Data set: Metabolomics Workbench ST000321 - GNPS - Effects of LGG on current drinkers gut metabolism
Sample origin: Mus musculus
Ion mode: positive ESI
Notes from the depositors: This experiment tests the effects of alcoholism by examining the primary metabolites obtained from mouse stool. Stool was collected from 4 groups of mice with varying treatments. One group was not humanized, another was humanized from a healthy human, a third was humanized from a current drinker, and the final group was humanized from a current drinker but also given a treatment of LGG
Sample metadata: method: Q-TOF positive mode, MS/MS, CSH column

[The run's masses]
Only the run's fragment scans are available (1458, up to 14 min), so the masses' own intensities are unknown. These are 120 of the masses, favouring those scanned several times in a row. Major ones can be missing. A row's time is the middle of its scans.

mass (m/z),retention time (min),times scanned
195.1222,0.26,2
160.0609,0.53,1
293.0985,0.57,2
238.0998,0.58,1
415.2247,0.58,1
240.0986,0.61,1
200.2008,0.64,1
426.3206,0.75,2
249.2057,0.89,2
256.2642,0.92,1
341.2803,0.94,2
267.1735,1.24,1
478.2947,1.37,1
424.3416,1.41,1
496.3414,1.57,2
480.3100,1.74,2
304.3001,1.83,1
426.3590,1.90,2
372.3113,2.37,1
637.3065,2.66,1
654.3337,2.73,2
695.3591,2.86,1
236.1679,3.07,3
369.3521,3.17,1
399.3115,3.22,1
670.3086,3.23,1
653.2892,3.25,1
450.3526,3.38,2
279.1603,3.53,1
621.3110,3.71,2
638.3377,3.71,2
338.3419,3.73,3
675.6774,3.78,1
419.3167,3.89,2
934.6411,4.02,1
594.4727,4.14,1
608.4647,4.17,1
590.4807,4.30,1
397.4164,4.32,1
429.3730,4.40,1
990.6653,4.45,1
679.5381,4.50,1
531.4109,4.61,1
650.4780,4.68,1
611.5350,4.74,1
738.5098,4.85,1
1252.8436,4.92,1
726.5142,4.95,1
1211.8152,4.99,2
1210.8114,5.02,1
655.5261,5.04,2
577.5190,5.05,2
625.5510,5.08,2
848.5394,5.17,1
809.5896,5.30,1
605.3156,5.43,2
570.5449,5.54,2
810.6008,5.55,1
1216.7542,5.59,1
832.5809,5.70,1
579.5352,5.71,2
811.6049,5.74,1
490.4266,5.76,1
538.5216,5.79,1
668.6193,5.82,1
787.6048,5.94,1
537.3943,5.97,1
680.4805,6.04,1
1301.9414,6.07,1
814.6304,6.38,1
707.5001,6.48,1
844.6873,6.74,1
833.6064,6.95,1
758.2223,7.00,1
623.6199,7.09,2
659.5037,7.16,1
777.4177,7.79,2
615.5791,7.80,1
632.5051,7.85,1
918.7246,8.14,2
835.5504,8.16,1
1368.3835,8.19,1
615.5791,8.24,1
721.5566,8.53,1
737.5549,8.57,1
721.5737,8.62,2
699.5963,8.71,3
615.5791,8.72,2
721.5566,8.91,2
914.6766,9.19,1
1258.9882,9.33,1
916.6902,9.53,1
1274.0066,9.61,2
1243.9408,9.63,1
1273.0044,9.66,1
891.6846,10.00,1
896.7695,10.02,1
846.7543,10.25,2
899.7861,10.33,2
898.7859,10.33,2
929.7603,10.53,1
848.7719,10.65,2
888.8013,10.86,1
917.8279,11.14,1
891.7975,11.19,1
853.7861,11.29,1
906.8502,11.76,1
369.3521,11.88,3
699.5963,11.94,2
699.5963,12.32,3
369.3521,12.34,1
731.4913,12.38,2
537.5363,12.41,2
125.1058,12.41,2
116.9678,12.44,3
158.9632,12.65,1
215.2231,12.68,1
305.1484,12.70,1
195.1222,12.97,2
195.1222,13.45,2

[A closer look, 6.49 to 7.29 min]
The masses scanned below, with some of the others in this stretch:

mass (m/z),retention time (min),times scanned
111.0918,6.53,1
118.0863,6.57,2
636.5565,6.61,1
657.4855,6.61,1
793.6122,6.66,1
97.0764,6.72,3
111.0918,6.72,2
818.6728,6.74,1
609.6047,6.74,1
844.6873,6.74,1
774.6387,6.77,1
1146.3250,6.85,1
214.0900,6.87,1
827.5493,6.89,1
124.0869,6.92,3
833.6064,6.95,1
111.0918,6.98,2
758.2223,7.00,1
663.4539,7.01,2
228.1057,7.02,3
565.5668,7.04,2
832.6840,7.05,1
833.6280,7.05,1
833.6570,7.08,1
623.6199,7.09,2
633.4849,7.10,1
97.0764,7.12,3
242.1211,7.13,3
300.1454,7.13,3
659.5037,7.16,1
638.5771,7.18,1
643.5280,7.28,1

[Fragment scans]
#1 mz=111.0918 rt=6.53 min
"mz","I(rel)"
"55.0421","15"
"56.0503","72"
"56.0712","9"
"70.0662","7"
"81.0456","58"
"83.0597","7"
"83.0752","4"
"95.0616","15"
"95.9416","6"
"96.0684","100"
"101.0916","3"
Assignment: The ion is C6H11N2+. Confidence 1.00. Class: Azoles.
Peak formulas, by exact mass:
56.0503 C3H6N+ (loss of C3H5N)
81.0456 C4H5N2+ (loss of C2H6)
83.0597 C4H7N2+ (loss of C2H4)

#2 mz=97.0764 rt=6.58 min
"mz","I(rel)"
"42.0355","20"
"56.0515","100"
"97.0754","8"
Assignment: The ion is C5H9N2+. This scan alone may not settle the call. Much of the strong signal is not assigned to this ion.

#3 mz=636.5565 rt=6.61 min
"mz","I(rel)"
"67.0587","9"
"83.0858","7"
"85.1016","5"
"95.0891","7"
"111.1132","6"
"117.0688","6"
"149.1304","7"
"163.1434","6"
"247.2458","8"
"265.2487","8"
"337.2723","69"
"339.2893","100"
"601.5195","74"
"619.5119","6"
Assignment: [M+NH4]+ of DG 18:1_18:2, C39H70O5 (rule-based lipid annotation).
Peak formulas, by exact mass:
83.0858 C6H11+
85.1016 C6H13+
117.0688 C9H9+
337.2723 C21H37O3+
339.2893 C21H39O3+
601.5195 C39H69O4+ (loss of H2O + NH3)

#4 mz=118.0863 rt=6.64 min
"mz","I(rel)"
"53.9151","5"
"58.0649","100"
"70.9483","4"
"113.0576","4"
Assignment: The ion is C5H12NO2+. Confidence 0.99.
Peak formulas, by exact mass:
58.0649 C3H8N+ (loss of C2H4O2)

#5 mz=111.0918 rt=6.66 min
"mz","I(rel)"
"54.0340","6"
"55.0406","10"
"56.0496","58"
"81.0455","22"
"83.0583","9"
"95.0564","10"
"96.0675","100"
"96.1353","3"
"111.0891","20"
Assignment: The ion is C6H11N2+. Confidence 1.00. Class: Azoles.
Peak formulas, by exact mass:
54.0340 C3H4N+ (loss of C3H7N)
56.0496 C3H6N+ (loss of C3H5N)
81.0455 C4H5N2+ (loss of C2H6)

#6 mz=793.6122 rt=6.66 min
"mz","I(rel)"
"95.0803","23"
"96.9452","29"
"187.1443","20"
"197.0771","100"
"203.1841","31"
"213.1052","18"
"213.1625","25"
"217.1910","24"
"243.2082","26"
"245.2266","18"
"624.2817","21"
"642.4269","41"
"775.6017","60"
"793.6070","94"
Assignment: Neutral losses: H2O to 775.6017.

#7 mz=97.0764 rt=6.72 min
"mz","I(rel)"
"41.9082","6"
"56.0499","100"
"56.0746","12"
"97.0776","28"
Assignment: The ion is C5H9N2+. Confidence 0.97.
Peak formulas, by exact mass:
56.0499 C3H6N+ (loss of C2H3N)

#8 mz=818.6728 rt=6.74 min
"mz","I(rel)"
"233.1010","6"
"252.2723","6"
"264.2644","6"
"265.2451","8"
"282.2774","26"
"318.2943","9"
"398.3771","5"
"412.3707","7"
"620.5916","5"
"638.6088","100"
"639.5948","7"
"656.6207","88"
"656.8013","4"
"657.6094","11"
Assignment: Ion C46H92NO10+, likely [M+H]+ of C46H91NO10; structure open. Confidence 0.95. Class: Sphingolipids.
Peak formulas, by exact mass:
233.1010 C10H17O6+
282.2774 C18H36NO+
398.3771 C28H48N+
638.6088 C40H80NO4+ (loss of C6H12O6)

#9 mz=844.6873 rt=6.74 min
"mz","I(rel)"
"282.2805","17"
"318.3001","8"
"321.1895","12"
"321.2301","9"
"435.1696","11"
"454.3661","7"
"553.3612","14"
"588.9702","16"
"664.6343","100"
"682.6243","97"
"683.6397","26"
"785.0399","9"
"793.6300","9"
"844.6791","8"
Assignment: Likely the lipid HexCer 42:1;O4 (C48H93NO10, [M+H]+). Confidence 0.74.
Peak formulas, by exact mass:
318.3001 C18H40NO3+
321.1895 C15H29O7+
454.3661 C30H48NO2+
682.6243 C46H82O3+•
844.6791 C48H94NO10+ (precursor)

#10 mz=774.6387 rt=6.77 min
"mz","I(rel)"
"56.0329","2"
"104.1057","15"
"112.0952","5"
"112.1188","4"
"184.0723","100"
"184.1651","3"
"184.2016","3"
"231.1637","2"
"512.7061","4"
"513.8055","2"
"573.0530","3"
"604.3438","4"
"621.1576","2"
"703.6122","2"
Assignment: Lipid: PC O-36:1 (C44H88NO7P, [M+H]+).
Peak formulas, by exact mass:
184.0723 C5H15NO4P+

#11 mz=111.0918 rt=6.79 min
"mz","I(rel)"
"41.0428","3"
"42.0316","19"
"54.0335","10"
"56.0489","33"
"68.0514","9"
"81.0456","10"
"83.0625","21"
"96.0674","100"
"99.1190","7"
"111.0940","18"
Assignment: The ion is C6H11N2+. Confidence 1.00. Class: Azoles.
Peak formulas, by exact mass:
54.0335 C3H4N+ (loss of C3H7N)
56.0489 C3H6N+ (loss of C3H5N)

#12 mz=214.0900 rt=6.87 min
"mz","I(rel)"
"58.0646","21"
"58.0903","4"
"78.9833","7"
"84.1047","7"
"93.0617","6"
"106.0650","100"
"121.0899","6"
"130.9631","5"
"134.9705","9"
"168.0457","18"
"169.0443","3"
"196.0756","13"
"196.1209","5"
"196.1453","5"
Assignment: Ion C10H16NO2S+, likely [M+H]+ of C10H15NO2S; structure open. Confidence 0.88.
Peak formulas, by exact mass:
58.0646 C3H8N+ (loss of C7H8O2S)
106.0650 C7H8N+ (loss of C3H8O2S)

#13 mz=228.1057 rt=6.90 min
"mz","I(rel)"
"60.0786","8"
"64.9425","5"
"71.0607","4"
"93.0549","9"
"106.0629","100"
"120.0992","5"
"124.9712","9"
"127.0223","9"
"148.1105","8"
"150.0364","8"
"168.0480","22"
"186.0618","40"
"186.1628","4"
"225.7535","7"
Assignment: Best ion formula, uncertain: C11H18NO2S+. The call may need more than this one scan. Much of the strong signal is not assigned to this ion.

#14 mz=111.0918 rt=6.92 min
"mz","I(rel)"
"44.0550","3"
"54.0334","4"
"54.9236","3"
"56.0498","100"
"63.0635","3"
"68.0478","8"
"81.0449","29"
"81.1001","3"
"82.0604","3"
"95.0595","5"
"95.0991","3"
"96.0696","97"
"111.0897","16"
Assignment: The ion is C6H11N2+. Confidence 1.00. Class: Azoles.
Peak formulas, by exact mass:
54.0334 C3H4N+ (loss of C3H7N)
56.0498 C3H6N+ (loss of C3H5N)
81.0449 C4H5N2+ (loss of C2H6)
95.0595 C5H7N2+ (loss of CH4)

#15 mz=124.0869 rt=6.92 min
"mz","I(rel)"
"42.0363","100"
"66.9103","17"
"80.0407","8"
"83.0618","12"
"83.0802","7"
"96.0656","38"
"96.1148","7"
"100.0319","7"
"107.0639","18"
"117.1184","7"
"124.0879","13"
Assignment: Best ion formula, uncertain: C6H10N3+. Much of the strong signal is not assigned to this ion.

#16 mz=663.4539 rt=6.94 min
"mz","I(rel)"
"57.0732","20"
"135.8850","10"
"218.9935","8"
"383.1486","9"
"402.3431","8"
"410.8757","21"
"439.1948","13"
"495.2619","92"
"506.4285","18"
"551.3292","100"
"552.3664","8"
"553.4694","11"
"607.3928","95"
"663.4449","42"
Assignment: [M+H]+ of C42H63O4P; probably Tris(2,4-di-tert-butylphenyl)phosphate, CC(C)(C)c1ccc(OP(=O)(Oc2ccc(C(C)(C)C)cc2C(C)(C)C)Oc2ccc(C(C)(C)C)cc2C(C)(C)C)c(C(C)(C)C)c1 or a near isomer. This scan alone may not settle the call. Confidence 0.71.
Ranked candidates for C42H63O4P [M+H]+:
Tris(2,4-di-tert-butylphenyl)phosphate, CC(C)(C)c1ccc(OP(=O)(Oc2ccc(C(C)(C)C)cc2C(C)(C)C)Oc2ccc(C(C)(C)C)cc2C(C)(C)C)c(C(C)(C)C)c1 (42%)
tris(2,5-ditert-butylphenyl) phosphate, CC(C)(C)c1ccc(C(C)(C)C)c(OP(=O)(Oc2cc(C(C)(C)C)ccc2C(C)(C)C)Oc2cc(C(C)(C)C)ccc2C(C)(C)C)c1 (5%)
other (53%)
Peak formulas, by exact mass:
551.3292 C34H48O4P+ (loss of C8H16)
607.3928 C38H56O4P+ (loss of C4H8)
663.4449 C42H64O4P+ (precursor)

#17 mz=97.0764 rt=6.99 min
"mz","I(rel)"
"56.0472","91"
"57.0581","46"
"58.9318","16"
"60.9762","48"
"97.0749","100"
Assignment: Best ion formula, uncertain: C5H9N2+. Much of the strong signal is not assigned to this ion.

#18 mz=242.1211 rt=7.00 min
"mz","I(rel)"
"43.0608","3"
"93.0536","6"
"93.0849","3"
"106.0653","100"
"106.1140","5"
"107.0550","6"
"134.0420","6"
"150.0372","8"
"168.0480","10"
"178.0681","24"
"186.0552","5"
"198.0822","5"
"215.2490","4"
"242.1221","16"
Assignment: Ion C12H20NO2S+, likely [M+H]+ of C12H19NO2S; structure open. This scan alone may not settle the call. Confidence 0.73.
Peak formulas, by exact mass:
106.0653 C7H8N+ (loss of C5H12O2S)
168.0480 C8H10NOS+ (loss of C4H10O)
178.0681 C10H12NS+
242.1221 C12H20NO2S+ (precursor)

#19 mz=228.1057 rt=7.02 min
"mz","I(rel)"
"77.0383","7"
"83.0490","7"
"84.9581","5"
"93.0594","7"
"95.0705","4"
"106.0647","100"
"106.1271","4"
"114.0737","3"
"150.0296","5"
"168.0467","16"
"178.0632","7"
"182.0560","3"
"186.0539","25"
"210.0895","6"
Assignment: Best ion formula, uncertain: C11H18NO2S+. The call may need more than this one scan. Confidence 0.79.
Peak formulas, by exact mass:
77.0383 C6H5+ (loss of C5H13NO2S)
83.0490 C5H7O+ (loss of C6H11NOS)
106.0647 C7H8N+ (loss of C4H10O2S)
168.0467 C8H10NOS+ (loss of C3H8O)

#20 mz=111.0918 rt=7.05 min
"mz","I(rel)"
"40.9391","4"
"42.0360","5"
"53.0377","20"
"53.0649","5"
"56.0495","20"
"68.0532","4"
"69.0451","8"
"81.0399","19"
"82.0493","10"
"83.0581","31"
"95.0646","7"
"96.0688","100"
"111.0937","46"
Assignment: The ion is C6H11N2+. Confidence 1.00. Class: Azoles.
Peak formulas, by exact mass:
53.0377 C4H5+ (loss of C2H6N2)
56.0495 C3H6N+ (loss of C3H5N)
69.0451 C3H5N2+ (loss of C3H6)

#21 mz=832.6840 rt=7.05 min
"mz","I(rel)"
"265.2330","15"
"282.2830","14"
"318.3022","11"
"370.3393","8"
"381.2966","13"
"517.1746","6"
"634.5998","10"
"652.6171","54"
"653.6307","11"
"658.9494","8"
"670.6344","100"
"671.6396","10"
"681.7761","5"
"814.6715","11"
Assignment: The ion is C47H94NO10+. This scan alone may not settle the call.

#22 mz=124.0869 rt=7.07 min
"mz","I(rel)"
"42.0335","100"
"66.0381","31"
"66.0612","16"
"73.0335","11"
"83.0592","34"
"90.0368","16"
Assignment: The ion is C6H10N3+. This scan alone may not settle the call.

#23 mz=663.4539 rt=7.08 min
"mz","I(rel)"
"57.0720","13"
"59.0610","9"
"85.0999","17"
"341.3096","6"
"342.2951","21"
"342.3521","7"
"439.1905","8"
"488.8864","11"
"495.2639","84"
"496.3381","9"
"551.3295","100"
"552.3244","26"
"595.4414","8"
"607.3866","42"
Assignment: [M+H]+ of C42H63O4P; a weak lead is Tris(2,4-di-tert-butylphenyl)phosphate, CC(C)(C)c1ccc(OP(=O)(Oc2ccc(C(C)(C)C)cc2C(C)(C)C)Oc2ccc(C(C)(C)C)cc2C(C)(C)C)c(C(C)(C)C)c1 or something close to it. Confidence 0.58. Class: Organic phosphoric acids and derivatives.
Ranked candidates for C42H63O4P [M+H]+:
Tris(2,4-di-tert-butylphenyl)phosphate, CC(C)(C)c1ccc(OP(=O)(Oc2ccc(C(C)(C)C)cc2C(C)(C)C)Oc2ccc(C(C)(C)C)cc2C(C)(C)C)c(C(C)(C)C)c1 (17%)
tris(2,6-ditert-butylphenyl) phosphate, CC(C)(C)c1cccc(C(C)(C)C)c1OP(=O)(Oc1c(C(C)(C)C)cccc1C(C)(C)C)Oc1c(C(C)(C)C)cccc1C(C)(C)C (6%)
tris(2,5-ditert-butylphenyl) phosphate, CC(C)(C)c1ccc(C(C)(C)C)c(OP(=O)(Oc2cc(C(C)(C)C)ccc2C(C)(C)C)Oc2cc(C(C)(C)C)ccc2C(C)(C)C)c1 (4%)
other (73%)
Peak formulas, by exact mass:
495.2639 C30H40O4P+ (loss of C12H24)
551.3295 C34H48O4P+ (loss of C8H16)

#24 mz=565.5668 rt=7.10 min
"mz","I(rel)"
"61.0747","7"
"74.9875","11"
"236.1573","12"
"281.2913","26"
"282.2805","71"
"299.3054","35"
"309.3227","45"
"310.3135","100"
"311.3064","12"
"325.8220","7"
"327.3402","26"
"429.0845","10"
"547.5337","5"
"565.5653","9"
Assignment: Best ion formula, uncertain: C36H73N2O2+. The call may need more than this one scan.

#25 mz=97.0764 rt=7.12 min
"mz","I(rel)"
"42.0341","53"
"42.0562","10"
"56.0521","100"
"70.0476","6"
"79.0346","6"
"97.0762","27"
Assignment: The ion is C5H9N2+. Much of the strong signal is not assigned to this ion.

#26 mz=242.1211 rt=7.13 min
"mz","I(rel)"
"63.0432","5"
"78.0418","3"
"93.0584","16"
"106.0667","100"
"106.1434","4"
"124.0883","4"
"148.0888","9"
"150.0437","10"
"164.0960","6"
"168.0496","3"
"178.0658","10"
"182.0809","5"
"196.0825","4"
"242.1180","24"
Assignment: The ion is C12H20NO2S+. This scan alone may not settle the call. Much of the strong signal is not assigned to this ion.

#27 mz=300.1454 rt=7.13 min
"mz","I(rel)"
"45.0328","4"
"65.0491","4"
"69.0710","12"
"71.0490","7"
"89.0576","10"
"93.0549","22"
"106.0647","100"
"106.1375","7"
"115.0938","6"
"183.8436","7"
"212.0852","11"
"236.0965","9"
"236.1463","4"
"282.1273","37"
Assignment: Low-mass fragments fit 106.0647 C7H8N+, 93.0549 C3H9O3+, 71.0490 C4H7O+.

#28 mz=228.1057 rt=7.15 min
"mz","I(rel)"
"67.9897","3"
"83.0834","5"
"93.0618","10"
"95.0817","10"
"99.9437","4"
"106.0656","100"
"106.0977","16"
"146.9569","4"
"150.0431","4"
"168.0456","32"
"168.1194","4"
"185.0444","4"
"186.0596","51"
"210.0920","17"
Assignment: Best ion formula, uncertain: C11H18NO2S+. This scan alone may not settle the call.

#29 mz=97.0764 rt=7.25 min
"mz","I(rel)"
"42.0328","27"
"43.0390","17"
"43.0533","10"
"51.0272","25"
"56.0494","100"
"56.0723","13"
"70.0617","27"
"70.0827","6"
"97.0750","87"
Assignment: The ion is C5H9N2+. This scan alone may not settle the call. Confidence 0.96.
Peak formulas, by exact mass:
42.0328 C2H4N+ (loss of C3H5N)
43.0533 C3H7+ (loss of C2H2N2)
56.0494 C3H6N+ (loss of C2H3N)
97.0750 C5H9N2+ (precursor)

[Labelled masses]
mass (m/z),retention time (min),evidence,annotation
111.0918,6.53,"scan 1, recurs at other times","C6H11N2+ (perhaps background, or a peak's tail)"
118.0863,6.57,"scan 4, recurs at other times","C5H12NO2+ (perhaps background, or a peak's tail)"
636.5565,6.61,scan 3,"DG 18:1_18:2, C39H70O5 [M+NH4]+"
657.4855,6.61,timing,probably [M+K]+ of the molecule that gives 636.5565 (DG 18:1_18:2)
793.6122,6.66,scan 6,unassigned
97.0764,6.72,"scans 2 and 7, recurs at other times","probably C5H9N2+ (the spectrum may be mixed) (perhaps background, or a peak's tail)"
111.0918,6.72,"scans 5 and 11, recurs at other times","C6H11N2+ (perhaps background, or a peak's tail)"
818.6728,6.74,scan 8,probably C46H91NO10 [M+H]+
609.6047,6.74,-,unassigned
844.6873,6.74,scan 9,"likely HexCer 42:1;O4, C48H93NO10 [M+H]+"
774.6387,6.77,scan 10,"PC O-36:1, C44H88NO7P [M+H]+"
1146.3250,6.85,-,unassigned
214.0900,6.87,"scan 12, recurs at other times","probably C10H15NO2S [M+H]+ (perhaps background, or a peak's tail)"
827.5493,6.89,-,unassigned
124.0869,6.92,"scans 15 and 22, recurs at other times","tentatively C6H10N3+ (the spectrum may be mixed) (perhaps background, or a peak's tail)"
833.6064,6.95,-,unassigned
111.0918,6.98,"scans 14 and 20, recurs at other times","C6H11N2+ (perhaps background, or a peak's tail)"
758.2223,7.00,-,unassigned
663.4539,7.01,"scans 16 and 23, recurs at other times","likely Tris(2,4-di-tert-butylphenyl)phosphate or an isomer, C42H63O4P [M+H]+, usually a lab contaminant (perhaps background, or a peak's tail)"
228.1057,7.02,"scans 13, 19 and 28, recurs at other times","tentatively C11H18NO2S+ (the spectrum may be mixed) (perhaps background, or a peak's tail)"
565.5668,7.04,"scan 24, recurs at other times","tentatively C36H73N2O2+ (perhaps background, or a peak's tail)"
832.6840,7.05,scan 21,probably C47H94NO10+
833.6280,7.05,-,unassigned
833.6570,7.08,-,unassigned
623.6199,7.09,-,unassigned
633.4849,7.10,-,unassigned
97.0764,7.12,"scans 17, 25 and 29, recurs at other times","tentatively C5H9N2+ (the spectrum may be mixed) (perhaps background, or a peak's tail)"
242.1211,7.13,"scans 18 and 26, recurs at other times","probably C12H19NO2S [M+H]+ (perhaps background, or a peak's tail)"
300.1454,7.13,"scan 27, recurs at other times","unassigned (perhaps background, or a peak's tail)"
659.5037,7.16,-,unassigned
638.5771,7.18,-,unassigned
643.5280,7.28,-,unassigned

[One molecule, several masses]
- At 6.61 min, 2 masses probably come from one molecule, DG 18:1_18:2 (C39H70O5): 636.5565 [M+NH4]+ and 657.4855 [M+K]+.